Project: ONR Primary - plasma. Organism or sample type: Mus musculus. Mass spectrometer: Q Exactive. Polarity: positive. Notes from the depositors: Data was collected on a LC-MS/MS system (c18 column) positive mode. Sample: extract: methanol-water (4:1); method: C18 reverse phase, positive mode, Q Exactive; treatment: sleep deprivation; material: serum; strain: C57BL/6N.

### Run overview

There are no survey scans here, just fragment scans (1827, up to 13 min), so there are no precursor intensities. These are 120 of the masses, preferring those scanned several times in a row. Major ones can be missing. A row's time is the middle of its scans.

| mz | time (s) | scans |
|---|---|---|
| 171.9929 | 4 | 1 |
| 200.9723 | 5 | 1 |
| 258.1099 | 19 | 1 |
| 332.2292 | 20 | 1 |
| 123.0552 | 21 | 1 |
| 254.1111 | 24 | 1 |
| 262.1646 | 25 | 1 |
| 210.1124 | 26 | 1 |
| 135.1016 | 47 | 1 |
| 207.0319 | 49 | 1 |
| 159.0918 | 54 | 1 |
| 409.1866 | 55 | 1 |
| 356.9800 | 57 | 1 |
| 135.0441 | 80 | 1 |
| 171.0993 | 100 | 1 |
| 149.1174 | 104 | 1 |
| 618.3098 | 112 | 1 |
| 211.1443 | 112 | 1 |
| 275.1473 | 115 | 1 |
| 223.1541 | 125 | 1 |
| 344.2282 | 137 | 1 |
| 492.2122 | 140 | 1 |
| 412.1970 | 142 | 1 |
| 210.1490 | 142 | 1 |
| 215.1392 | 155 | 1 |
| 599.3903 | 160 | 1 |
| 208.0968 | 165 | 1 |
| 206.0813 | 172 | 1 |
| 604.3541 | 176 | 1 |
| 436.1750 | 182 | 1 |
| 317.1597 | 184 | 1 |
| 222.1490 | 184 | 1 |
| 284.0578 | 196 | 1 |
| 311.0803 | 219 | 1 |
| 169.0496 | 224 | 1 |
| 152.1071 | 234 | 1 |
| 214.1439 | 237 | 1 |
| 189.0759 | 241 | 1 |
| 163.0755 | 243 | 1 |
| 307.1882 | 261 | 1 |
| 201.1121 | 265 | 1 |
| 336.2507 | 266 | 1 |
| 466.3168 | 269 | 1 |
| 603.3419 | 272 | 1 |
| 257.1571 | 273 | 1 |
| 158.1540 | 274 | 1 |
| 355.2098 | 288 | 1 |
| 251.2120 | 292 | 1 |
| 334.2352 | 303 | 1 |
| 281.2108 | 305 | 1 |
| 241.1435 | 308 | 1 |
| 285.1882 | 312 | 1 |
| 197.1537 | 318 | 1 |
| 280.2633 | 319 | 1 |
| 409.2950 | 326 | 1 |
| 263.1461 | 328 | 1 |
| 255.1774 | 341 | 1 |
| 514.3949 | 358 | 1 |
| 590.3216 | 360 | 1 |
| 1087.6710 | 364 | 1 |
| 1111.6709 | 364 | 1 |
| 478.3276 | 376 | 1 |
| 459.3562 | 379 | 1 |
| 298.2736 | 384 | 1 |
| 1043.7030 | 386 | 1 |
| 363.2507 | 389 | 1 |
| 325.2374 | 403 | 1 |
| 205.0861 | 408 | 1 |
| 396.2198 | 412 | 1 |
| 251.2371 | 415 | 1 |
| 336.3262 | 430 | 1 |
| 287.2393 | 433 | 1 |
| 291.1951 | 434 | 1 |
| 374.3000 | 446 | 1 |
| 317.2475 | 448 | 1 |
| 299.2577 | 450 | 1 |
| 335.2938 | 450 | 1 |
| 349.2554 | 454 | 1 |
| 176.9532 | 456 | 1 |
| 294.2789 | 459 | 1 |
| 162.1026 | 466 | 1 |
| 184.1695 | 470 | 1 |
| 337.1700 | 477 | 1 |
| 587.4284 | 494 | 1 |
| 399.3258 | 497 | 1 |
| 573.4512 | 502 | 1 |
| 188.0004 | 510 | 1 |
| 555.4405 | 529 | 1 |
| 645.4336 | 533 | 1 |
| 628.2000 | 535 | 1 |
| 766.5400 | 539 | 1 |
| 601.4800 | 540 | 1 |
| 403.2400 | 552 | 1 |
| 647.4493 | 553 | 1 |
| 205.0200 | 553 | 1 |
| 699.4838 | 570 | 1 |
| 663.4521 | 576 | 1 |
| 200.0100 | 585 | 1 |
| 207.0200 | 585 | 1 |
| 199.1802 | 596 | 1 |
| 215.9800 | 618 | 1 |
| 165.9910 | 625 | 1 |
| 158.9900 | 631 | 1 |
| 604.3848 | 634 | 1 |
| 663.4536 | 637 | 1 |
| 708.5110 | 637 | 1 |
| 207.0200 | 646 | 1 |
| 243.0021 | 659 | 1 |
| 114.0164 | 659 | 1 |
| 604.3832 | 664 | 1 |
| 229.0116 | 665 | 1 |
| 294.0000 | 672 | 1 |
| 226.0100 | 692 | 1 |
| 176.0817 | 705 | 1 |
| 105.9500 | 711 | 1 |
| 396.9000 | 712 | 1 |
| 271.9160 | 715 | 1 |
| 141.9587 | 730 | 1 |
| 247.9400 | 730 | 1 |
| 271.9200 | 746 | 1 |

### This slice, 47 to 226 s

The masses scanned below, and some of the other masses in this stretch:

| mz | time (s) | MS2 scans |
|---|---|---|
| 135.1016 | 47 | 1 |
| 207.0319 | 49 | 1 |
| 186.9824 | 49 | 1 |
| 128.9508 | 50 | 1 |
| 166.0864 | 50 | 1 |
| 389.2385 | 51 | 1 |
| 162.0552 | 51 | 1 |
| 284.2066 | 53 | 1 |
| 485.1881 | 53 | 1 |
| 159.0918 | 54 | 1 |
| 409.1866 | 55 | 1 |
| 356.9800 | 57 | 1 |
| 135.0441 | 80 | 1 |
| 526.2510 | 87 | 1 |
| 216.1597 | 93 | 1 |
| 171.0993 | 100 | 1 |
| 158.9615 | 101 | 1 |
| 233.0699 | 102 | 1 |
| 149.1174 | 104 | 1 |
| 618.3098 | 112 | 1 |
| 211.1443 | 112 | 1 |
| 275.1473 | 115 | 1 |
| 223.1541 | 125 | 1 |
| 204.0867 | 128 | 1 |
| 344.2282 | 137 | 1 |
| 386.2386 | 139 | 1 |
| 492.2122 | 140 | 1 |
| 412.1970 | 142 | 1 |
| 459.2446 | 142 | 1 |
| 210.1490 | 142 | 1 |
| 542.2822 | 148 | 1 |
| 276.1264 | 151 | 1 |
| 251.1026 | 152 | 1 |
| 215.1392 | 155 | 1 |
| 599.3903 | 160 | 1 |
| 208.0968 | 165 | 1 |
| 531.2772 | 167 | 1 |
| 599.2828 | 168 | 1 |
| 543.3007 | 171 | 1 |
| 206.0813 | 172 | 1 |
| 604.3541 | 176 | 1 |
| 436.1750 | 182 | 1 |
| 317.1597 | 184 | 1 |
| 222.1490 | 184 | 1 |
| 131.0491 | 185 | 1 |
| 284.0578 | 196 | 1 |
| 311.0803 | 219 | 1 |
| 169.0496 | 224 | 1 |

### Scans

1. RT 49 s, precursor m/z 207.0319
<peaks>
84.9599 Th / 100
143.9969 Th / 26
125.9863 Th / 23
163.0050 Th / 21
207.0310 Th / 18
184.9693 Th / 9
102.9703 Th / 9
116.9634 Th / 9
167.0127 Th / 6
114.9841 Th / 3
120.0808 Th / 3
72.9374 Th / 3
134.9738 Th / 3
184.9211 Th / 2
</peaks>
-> Likely inorganic or metal-containing ion. Estimated probability 0.80.

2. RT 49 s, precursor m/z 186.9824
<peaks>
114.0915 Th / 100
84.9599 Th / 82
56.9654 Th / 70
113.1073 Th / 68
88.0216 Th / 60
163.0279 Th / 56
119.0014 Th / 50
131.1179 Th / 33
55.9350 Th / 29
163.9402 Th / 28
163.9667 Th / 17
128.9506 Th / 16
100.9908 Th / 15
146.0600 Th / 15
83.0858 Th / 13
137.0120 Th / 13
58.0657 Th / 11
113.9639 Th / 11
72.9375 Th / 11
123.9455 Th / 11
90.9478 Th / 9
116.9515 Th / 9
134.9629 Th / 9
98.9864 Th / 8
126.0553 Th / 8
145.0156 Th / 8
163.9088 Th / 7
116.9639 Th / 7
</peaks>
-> Likely inorganic or metal-containing ion. This scan alone may not settle the call. Estimated probability 0.72.

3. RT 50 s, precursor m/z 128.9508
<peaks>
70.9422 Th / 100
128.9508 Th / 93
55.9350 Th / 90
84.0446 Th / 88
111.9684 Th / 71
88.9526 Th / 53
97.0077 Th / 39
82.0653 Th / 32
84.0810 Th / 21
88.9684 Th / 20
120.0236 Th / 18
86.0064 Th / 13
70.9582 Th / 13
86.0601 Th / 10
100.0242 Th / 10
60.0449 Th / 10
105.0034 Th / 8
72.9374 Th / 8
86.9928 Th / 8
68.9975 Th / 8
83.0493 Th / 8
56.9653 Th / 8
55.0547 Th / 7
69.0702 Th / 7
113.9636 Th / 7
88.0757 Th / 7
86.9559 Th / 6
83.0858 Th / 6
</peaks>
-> Likely inorganic or metal-containing ion. Estimated probability 0.80.

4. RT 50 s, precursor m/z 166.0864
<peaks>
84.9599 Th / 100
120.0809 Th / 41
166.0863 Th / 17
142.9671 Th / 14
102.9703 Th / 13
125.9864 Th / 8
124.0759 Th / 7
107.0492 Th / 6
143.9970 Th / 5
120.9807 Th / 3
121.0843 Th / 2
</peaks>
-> The ion is C9H12NO2+. Some main peaks are unassigned, so the spectrum may be mixed.

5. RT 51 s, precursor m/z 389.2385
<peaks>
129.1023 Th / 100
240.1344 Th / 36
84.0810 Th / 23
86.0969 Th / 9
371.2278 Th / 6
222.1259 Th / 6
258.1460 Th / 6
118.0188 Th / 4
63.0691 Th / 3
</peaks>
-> [M+H]+ of C17H32N4O6; a weak lead is Glu-Lys-Leu, CC(C)CC(NC(=O)C(CCCCN)NC(=O)C(N)CCC(=O)O)C(=O)O or something close to it. Estimated probability 0.50.
Chance of each structure for C17H32N4O6 [M+H]+: Glu-Lys-Leu, CC(C)CC(NC(=O)C(CCCCN)NC(=O)C(N)CCC(=O)O)C(=O)O, p=0.08 | Glu-Lys-Ile, CCC(C)C(NC(=O)C(CCCCN)NC(=O)C(N)CCC(=O)O)C(=O)O, p=0.05 | other, p=0.87
Peak assignments: m/z 84.0810 C5H10N+ | m/z 86.0969 C5H12N+ | m/z 129.1023 C6H13N2O+ | m/z 240.1344 C11H18N3O3+ (C6H15NO3 lost) | m/z 371.2278 C17H31N4O5+ (H2O lost)

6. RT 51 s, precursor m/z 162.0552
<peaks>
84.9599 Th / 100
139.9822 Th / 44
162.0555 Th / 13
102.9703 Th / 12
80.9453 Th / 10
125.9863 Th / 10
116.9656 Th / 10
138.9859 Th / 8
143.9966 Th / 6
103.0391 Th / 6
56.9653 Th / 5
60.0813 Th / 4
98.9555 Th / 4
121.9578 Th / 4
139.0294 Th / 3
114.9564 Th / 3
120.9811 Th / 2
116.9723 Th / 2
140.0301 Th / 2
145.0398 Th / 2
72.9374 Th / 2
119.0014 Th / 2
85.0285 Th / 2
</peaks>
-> Likely metal adduct ion. Estimated probability 0.53.

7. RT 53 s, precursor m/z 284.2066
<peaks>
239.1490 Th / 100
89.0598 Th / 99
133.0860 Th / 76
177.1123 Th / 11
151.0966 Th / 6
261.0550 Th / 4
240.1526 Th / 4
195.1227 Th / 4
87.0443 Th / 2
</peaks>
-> [M+NH4]+ of C12H26O6; best candidate, uncertain: 3,6,9,12,15-Pentaoxaheptadecan-1-ol, CCOCCOCCOCCOCCOCCO. Estimated probability 0.55. Likely class: Organooxygen compounds.
Chance of each structure for C12H26O6 [M+NH4]+: 3,6,9,12,15-Pentaoxaheptadecan-1-ol, CCOCCOCCOCCOCCOCCO, p=0.55 | other, p=0.45
Peak assignments: m/z 89.0598 C4H9O2+ | m/z 133.0860 C6H13O3+ | m/z 151.0966 C6H15O4+ (C6H15NO2 lost) | m/z 239.1490 C10H23O6+ (C2H7N lost)

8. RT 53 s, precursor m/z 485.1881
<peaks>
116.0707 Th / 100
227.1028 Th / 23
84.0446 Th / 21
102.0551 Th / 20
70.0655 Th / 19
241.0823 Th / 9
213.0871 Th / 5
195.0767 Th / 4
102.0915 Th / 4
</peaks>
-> Best ion formula, uncertain: C20H29N4O10+. Estimated probability 0.89.
Peak assignments: m/z 70.0655 C4H8N+ | m/z 84.0446 C4H6NO+ | m/z 102.0551 C4H8NO2+ | m/z 102.0915 C5H12NO+ | m/z 116.0707 C5H10NO2+ | m/z 195.0767 C9H11N2O3+ | m/z 213.0871 C9H13N2O4+ | m/z 227.1028 C10H15N2O4+ | m/z 241.0823 C10H13N2O5+

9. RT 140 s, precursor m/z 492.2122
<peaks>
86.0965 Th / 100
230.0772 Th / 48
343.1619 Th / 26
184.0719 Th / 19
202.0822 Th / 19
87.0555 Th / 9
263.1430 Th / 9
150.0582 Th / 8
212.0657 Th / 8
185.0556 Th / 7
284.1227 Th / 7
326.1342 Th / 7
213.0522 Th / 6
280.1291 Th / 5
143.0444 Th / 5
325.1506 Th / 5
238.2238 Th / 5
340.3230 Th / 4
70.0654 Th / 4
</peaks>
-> Likely formula C19H33N5O8S ([M+H]+, ion C19H34N5O8S+). Estimated probability 0.99. Likely class: Polypeptides.
Chance of each structure for C19H33N5O8S [M+H]+: CSCCC(NC(=O)C(CC(C)C)NC(=O)C(CC(=O)O)NC(=O)C(N)CC(N)=O)C(=O)O (in silico), p=0.13 | CCC(C)C(NC(=O)C(CC(=O)O)NC(=O)C(N)CC(N)=O)C(=O)NC(CCSC)C(=O)O (in silico), p=0.07 | other, p=0.80
Peak assignments: m/z 86.0965 C5H12N+ | m/z 87.0555 C3H7N2O+ | m/z 143.0444 C5H7N2O3+ | m/z 150.0582 C5H12NO2S+ | m/z 184.0719 C7H10N3O3+ | m/z 185.0556 C7H9N2O4+ | m/z 202.0822 C7H12N3O4+ | m/z 230.0772 C8H12N3O5+ | m/z 280.1291 C13H18N3O4+ | m/z 284.1227 C16H18N3S+ | m/z 325.1506 C14H21N4O5+ (C5H13NO3S lost) | m/z 326.1342 C14H20N3O6+ (C5H14N2O2S lost) | m/z 343.1619 C14H23N4O6+ (C5H11NO2S lost)

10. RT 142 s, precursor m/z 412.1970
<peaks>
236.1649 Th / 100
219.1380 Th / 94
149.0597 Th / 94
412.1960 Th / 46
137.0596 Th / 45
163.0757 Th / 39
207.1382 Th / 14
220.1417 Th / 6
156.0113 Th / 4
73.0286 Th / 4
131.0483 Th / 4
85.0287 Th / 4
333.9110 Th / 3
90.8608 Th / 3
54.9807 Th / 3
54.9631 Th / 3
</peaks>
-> Likely formula C20H29NO8 ([M+H]+, ion C20H30NO8+). Estimated probability 0.96.
Peak assignments: m/z 73.0286 C3H5O2+ | m/z 137.0596 C8H9O2+ | m/z 149.0597 C9H9O2+ | m/z 163.0757 C10H11O2+ | m/z 207.1382 C13H19O2+ | m/z 219.1380 C14H19O2+ (C6H11NO6 lost) | m/z 236.1649 C14H22NO2+ (C6H8O6 lost) | m/z 412.1960 C20H30NO8+ (precursor)

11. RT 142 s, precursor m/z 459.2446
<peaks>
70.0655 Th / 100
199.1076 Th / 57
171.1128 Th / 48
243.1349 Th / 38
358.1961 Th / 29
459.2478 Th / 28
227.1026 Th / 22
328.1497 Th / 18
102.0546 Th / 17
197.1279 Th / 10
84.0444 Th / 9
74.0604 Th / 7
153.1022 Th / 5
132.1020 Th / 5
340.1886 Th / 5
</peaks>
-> Likely formula C20H34N4O8 ([M+H]+, ion C20H35N4O8+). Estimated probability 1.00.
Chance of each structure for C20H34N4O8 [M+H]+: CC(C)CC(NC(=O)C(CCC(=O)O)NC(=O)C1CCCN1C(=O)C(N)C(C)O)C(=O)O (in silico), p=0.13 | CCC(C)C(NC(=O)C(CCC(=O)O)NC(=O)C1CCCN1C(=O)C(N)C(C)O)C(=O)O (in silico), p=0.04 | other, p=0.83
Peak assignments: m/z 70.0655 C4H8N+ | m/z 74.0604 C3H8NO+ | m/z 84.0444 C4H6NO+ | m/z 102.0546 C4H8NO2+ | m/z 132.1020 C6H14NO2+ | m/z 153.1022 C8H13N2O+ | m/z 171.1128 C8H15N2O2+ | m/z 197.1279 C10H17N2O2+ | m/z 199.1076 C9H15N2O3+ | m/z 227.1026 C10H15N2O4+ | m/z 243.1349 C11H19N2O4+ | m/z 328.1497 C14H22N3O6+ (C6H13NO2 lost) | m/z 358.1961 C16H28N3O6+ (C4H7NO2 lost) | m/z 459.2478 C20H35N4O8+ (precursor)

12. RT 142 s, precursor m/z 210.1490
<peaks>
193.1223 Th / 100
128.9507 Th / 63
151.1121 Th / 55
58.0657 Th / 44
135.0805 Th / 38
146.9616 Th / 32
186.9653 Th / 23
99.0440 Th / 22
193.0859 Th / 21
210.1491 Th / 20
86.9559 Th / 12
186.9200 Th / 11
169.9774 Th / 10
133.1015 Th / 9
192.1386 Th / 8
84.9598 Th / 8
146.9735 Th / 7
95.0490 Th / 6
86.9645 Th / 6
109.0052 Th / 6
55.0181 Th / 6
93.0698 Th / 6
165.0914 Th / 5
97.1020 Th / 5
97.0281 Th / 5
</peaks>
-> The ion is C12H20NO2+. Estimated probability 0.98.
Peak assignments: m/z 55.0181 C3H3O+ (C9H17NO lost) | m/z 93.0698 C7H9+ (C5H11NO2 lost) | m/z 95.0490 C6H7O+ (C6H13NO lost) | m/z 97.0281 C5H5O2+ (C7H15N lost) | m/z 97.1020 C7H13+ (C5H7NO2 lost) | m/z 99.0440 C5H7O2+ (C7H13N lost) | m/z 133.1015 C10H13+ (C2H7NO2 lost) | m/z 135.0805 C9H11O+ (C3H9NO lost) | m/z 151.1121 C10H15O+ (C2H5NO lost) | m/z 165.0914 C10H13O2+ (C2H7N lost) | m/z 192.1386 C12H18NO+ (H2O lost) | m/z 193.1223 C12H17O2+ (NH3 lost) | m/z 210.1491 C12H20NO2+ (precursor)

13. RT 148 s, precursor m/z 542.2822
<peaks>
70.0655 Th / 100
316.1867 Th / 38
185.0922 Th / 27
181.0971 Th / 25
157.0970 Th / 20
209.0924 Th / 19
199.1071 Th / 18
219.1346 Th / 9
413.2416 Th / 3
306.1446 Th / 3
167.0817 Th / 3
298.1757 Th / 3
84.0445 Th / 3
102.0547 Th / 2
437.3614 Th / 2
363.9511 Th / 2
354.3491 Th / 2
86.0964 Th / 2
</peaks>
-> Likely formula C24H39N5O9 ([M+H]+, ion C24H40N5O9+). Estimated probability 0.99. Likely class: Polypeptides.
Peak assignments: m/z 70.0655 C4H8N+ | m/z 157.0970 C7H13N2O2+ | m/z 181.0971 C9H13N2O2+ | m/z 185.0922 C8H13N2O3+ | m/z 199.1071 C9H15N2O3+ | m/z 209.0924 C10H13N2O3+ | m/z 219.1346 C9H19N2O4+ | m/z 316.1867 C14H26N3O5+

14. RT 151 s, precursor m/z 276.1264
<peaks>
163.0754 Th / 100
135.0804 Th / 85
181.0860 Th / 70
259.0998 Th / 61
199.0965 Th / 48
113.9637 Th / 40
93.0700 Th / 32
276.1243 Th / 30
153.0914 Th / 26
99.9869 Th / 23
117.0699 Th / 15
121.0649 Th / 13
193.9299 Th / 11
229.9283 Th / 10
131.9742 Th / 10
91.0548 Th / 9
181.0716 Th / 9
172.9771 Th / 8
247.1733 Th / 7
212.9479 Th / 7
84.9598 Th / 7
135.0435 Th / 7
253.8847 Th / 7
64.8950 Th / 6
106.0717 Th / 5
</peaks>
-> The ion is C12H22NO4S+. Estimated probability 0.99.
Peak assignments: m/z 91.0548 C7H7+ | m/z 93.0700 C7H9+ (C5H13NO4S lost) | m/z 117.0699 C9H9+ | m/z 121.0649 C8H9O+ | m/z 135.0435 C8H7O2+ | m/z 135.0804 C9H11O+ | m/z 153.0914 C9H13O2+ (C3H9NO2S lost) | m/z 163.0754 C10H11O2+ | m/z 181.0860 C10H13O3+ | m/z 199.0965 C10H15O4+ (C2H7NS lost) | m/z 259.0998 C12H19O4S+ (NH3 lost) | m/z 276.1243 C12H22NO4S+ (precursor)

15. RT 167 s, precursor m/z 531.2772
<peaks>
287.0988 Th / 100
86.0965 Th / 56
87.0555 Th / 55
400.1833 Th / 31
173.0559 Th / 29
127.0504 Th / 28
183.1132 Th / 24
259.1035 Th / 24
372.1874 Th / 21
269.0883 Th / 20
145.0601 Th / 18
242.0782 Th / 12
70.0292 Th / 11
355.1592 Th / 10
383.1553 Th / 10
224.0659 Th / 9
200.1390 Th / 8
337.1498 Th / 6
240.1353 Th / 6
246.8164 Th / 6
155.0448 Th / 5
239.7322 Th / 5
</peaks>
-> Likely formula C22H38N6O9 ([M+H]+, ion C22H39N6O9+). Estimated probability 1.00.
Peak assignments: m/z 70.0292 C3H4NO+ | m/z 86.0965 C5H12N+ | m/z 87.0555 C3H7N2O+ | m/z 127.0504 C5H7N2O2+ | m/z 145.0601 C5H9N2O3+ | m/z 155.0448 C6H7N2O3+ | m/z 173.0559 C6H9N2O4+ | m/z 183.1132 C9H15N2O2+ | m/z 200.1390 C9H18N3O2+ | m/z 224.0659 C9H10N3O4+ | m/z 240.1353 C11H18N3O3+ | m/z 242.0782 C9H12N3O5+ | m/z 269.0883 C10H13N4O5+ | m/z 287.0988 C10H15N4O6+ | m/z 372.1874 C15H26N5O6+ (C7H13NO3 lost) | m/z 383.1553 C16H23N4O7+ (C6H16N2O2 lost) | m/z 400.1833 C16H26N5O7+ (C6H13NO2 lost)

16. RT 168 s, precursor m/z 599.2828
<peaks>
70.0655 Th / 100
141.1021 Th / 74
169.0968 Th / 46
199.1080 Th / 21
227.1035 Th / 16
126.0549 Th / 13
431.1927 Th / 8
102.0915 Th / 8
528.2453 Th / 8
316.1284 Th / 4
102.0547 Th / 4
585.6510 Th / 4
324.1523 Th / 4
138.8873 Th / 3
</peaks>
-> Likely formula C29H38N6O8 ([M+H]+, ion C29H39N6O8+). Estimated probability 1.00.
Chance of each structure for C29H38N6O8 [M+H]+: CC(N)C(=O)N1CCCC1C(=O)N1CCCC1C(=O)NC(CCC(=O)O)C(=O)NC(Cc1c[nH]c2ccccc12)C(=O)O (in silico), p=0.22 | other, p=0.78
Peak assignments: m/z 70.0655 C4H8N+ | m/z 102.0915 C5H12NO+ | m/z 126.0549 C6H8NO2+ | m/z 141.1021 C7H13N2O+ | m/z 169.0968 C8H13N2O2+ | m/z 199.1080 C9H15N2O3+ | m/z 316.1284 C16H18N3O4+ | m/z 431.1927 C21H27N4O6+ (C8H12N2O2 lost) | m/z 528.2453 C26H34N5O7+ (C3H5NO lost)

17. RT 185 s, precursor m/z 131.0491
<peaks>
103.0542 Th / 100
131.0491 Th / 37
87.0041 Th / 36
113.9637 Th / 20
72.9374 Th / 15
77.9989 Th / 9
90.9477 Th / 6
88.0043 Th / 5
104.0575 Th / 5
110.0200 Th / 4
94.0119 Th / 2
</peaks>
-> The ion is C9H7O+. Estimated probability 0.92.
Chance of each structure: Cinnamic acid, O=C(O)C=Cc1ccccc1 as [M+H-H2O]+, p=0.22 | Indenone, O=C1C=Cc2ccccc21 as [M+H]+, p=0.04 | other, p=0.74
Peak assignments: m/z 103.0542 C8H7+ (CO lost) | m/z 131.0491 C9H7O+ (precursor)

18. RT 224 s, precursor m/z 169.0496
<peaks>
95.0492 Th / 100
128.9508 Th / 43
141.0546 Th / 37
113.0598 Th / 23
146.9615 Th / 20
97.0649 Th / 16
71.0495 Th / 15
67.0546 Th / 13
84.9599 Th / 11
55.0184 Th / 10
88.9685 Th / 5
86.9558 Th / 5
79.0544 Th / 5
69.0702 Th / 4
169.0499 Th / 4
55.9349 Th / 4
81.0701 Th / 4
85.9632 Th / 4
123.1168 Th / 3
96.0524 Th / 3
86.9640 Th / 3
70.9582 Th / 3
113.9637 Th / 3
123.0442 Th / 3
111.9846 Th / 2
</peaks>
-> The ion is C8H9O4+. Estimated probability 1.00.
Chance of each structure for C8H8O4 [M+H]+: Norcantharidin, O=C1OC(=O)C2C3CCC(O3)C12, p=0.35 | 8,10-dioxatricyclo[4.3.1.01,6]decane-7,9-dione, O=C1OC(=O)C23CCCCC12O3, p=0.04 | other, p=0.61
Peak assignments: m/z 55.0184 C3H3O+ (C5H6O3 lost) | m/z 67.0546 C5H7+ (C3H2O4 lost) | m/z 71.0495 C4H7O+ (C4H2O3 lost) | m/z 79.0544 C6H7+ (C2H2O4 lost) | m/z 95.0492 C6H7O+ (C2H2O3 lost) | m/z 97.0649 C6H9O+ (C2O3 lost) | m/z 113.0598 C6H9O2+ (C2O2 lost) | m/z 141.0546 C7H9O3+ (CO lost) | m/z 169.0499 C8H9O4+ (precursor)

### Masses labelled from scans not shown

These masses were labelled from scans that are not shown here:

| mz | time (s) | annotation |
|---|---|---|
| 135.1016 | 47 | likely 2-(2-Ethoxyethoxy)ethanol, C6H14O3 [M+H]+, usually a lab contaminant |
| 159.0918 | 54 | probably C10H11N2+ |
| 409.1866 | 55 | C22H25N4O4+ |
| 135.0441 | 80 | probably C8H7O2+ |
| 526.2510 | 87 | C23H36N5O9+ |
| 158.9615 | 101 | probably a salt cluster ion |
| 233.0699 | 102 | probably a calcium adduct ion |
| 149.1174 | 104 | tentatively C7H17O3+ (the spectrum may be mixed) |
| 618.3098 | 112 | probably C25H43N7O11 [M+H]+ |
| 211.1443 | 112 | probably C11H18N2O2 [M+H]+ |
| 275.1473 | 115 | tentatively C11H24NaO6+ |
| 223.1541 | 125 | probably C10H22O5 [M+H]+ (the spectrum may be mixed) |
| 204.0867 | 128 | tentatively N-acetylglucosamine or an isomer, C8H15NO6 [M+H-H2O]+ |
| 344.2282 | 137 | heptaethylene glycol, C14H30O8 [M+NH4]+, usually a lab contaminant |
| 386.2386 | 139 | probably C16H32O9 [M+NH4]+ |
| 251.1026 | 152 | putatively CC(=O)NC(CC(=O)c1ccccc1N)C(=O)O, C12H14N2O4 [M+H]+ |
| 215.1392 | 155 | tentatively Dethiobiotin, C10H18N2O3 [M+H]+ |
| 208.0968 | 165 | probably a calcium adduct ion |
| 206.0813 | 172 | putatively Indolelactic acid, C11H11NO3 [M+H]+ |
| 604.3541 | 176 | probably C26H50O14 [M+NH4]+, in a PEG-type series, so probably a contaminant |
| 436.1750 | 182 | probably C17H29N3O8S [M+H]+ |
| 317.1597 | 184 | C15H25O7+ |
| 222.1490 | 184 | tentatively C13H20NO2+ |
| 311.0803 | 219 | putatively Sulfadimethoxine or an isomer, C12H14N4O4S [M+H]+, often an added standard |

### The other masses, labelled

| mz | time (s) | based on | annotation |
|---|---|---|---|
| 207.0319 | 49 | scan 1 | probably an inorganic or metal-containing ion |
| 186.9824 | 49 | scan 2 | probably an inorganic or metal-containing ion |
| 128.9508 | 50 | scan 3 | probably an inorganic or metal-containing ion |
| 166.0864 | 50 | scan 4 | probably C9H12NO2+ (the spectrum may be mixed) |
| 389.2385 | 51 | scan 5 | tentatively Glu-Lys-Leu or an isomer, C17H32N4O6 [M+H]+ |
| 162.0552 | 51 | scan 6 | probably a metal adduct ion |
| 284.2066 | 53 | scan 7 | tentatively 3,6,9,12,15-Pentaoxaheptadecan-1-ol, C12H26O6 [M+NH4]+, usually a lab contaminant |
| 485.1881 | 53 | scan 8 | tentatively C20H29N4O10+ |
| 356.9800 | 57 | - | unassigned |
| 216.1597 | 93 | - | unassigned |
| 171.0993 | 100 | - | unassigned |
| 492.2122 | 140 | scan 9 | probably C19H33N5O8S [M+H]+ |
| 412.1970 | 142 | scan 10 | probably C20H29NO8 [M+H]+ |
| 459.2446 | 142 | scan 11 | probably C20H34N4O8 [M+H]+ |
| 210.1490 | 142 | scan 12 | C12H20NO2+ |
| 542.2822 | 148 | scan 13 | probably C24H39N5O9 [M+H]+ |
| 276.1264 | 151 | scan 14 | C12H22NO4S+ |
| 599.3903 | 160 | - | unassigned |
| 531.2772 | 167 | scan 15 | probably C22H38N6O9 [M+H]+ |
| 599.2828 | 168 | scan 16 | probably C29H38N6O8 [M+H]+ |
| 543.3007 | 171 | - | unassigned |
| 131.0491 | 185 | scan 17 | C9H7O+ |
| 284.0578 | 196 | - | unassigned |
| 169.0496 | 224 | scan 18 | C8H9O4+ |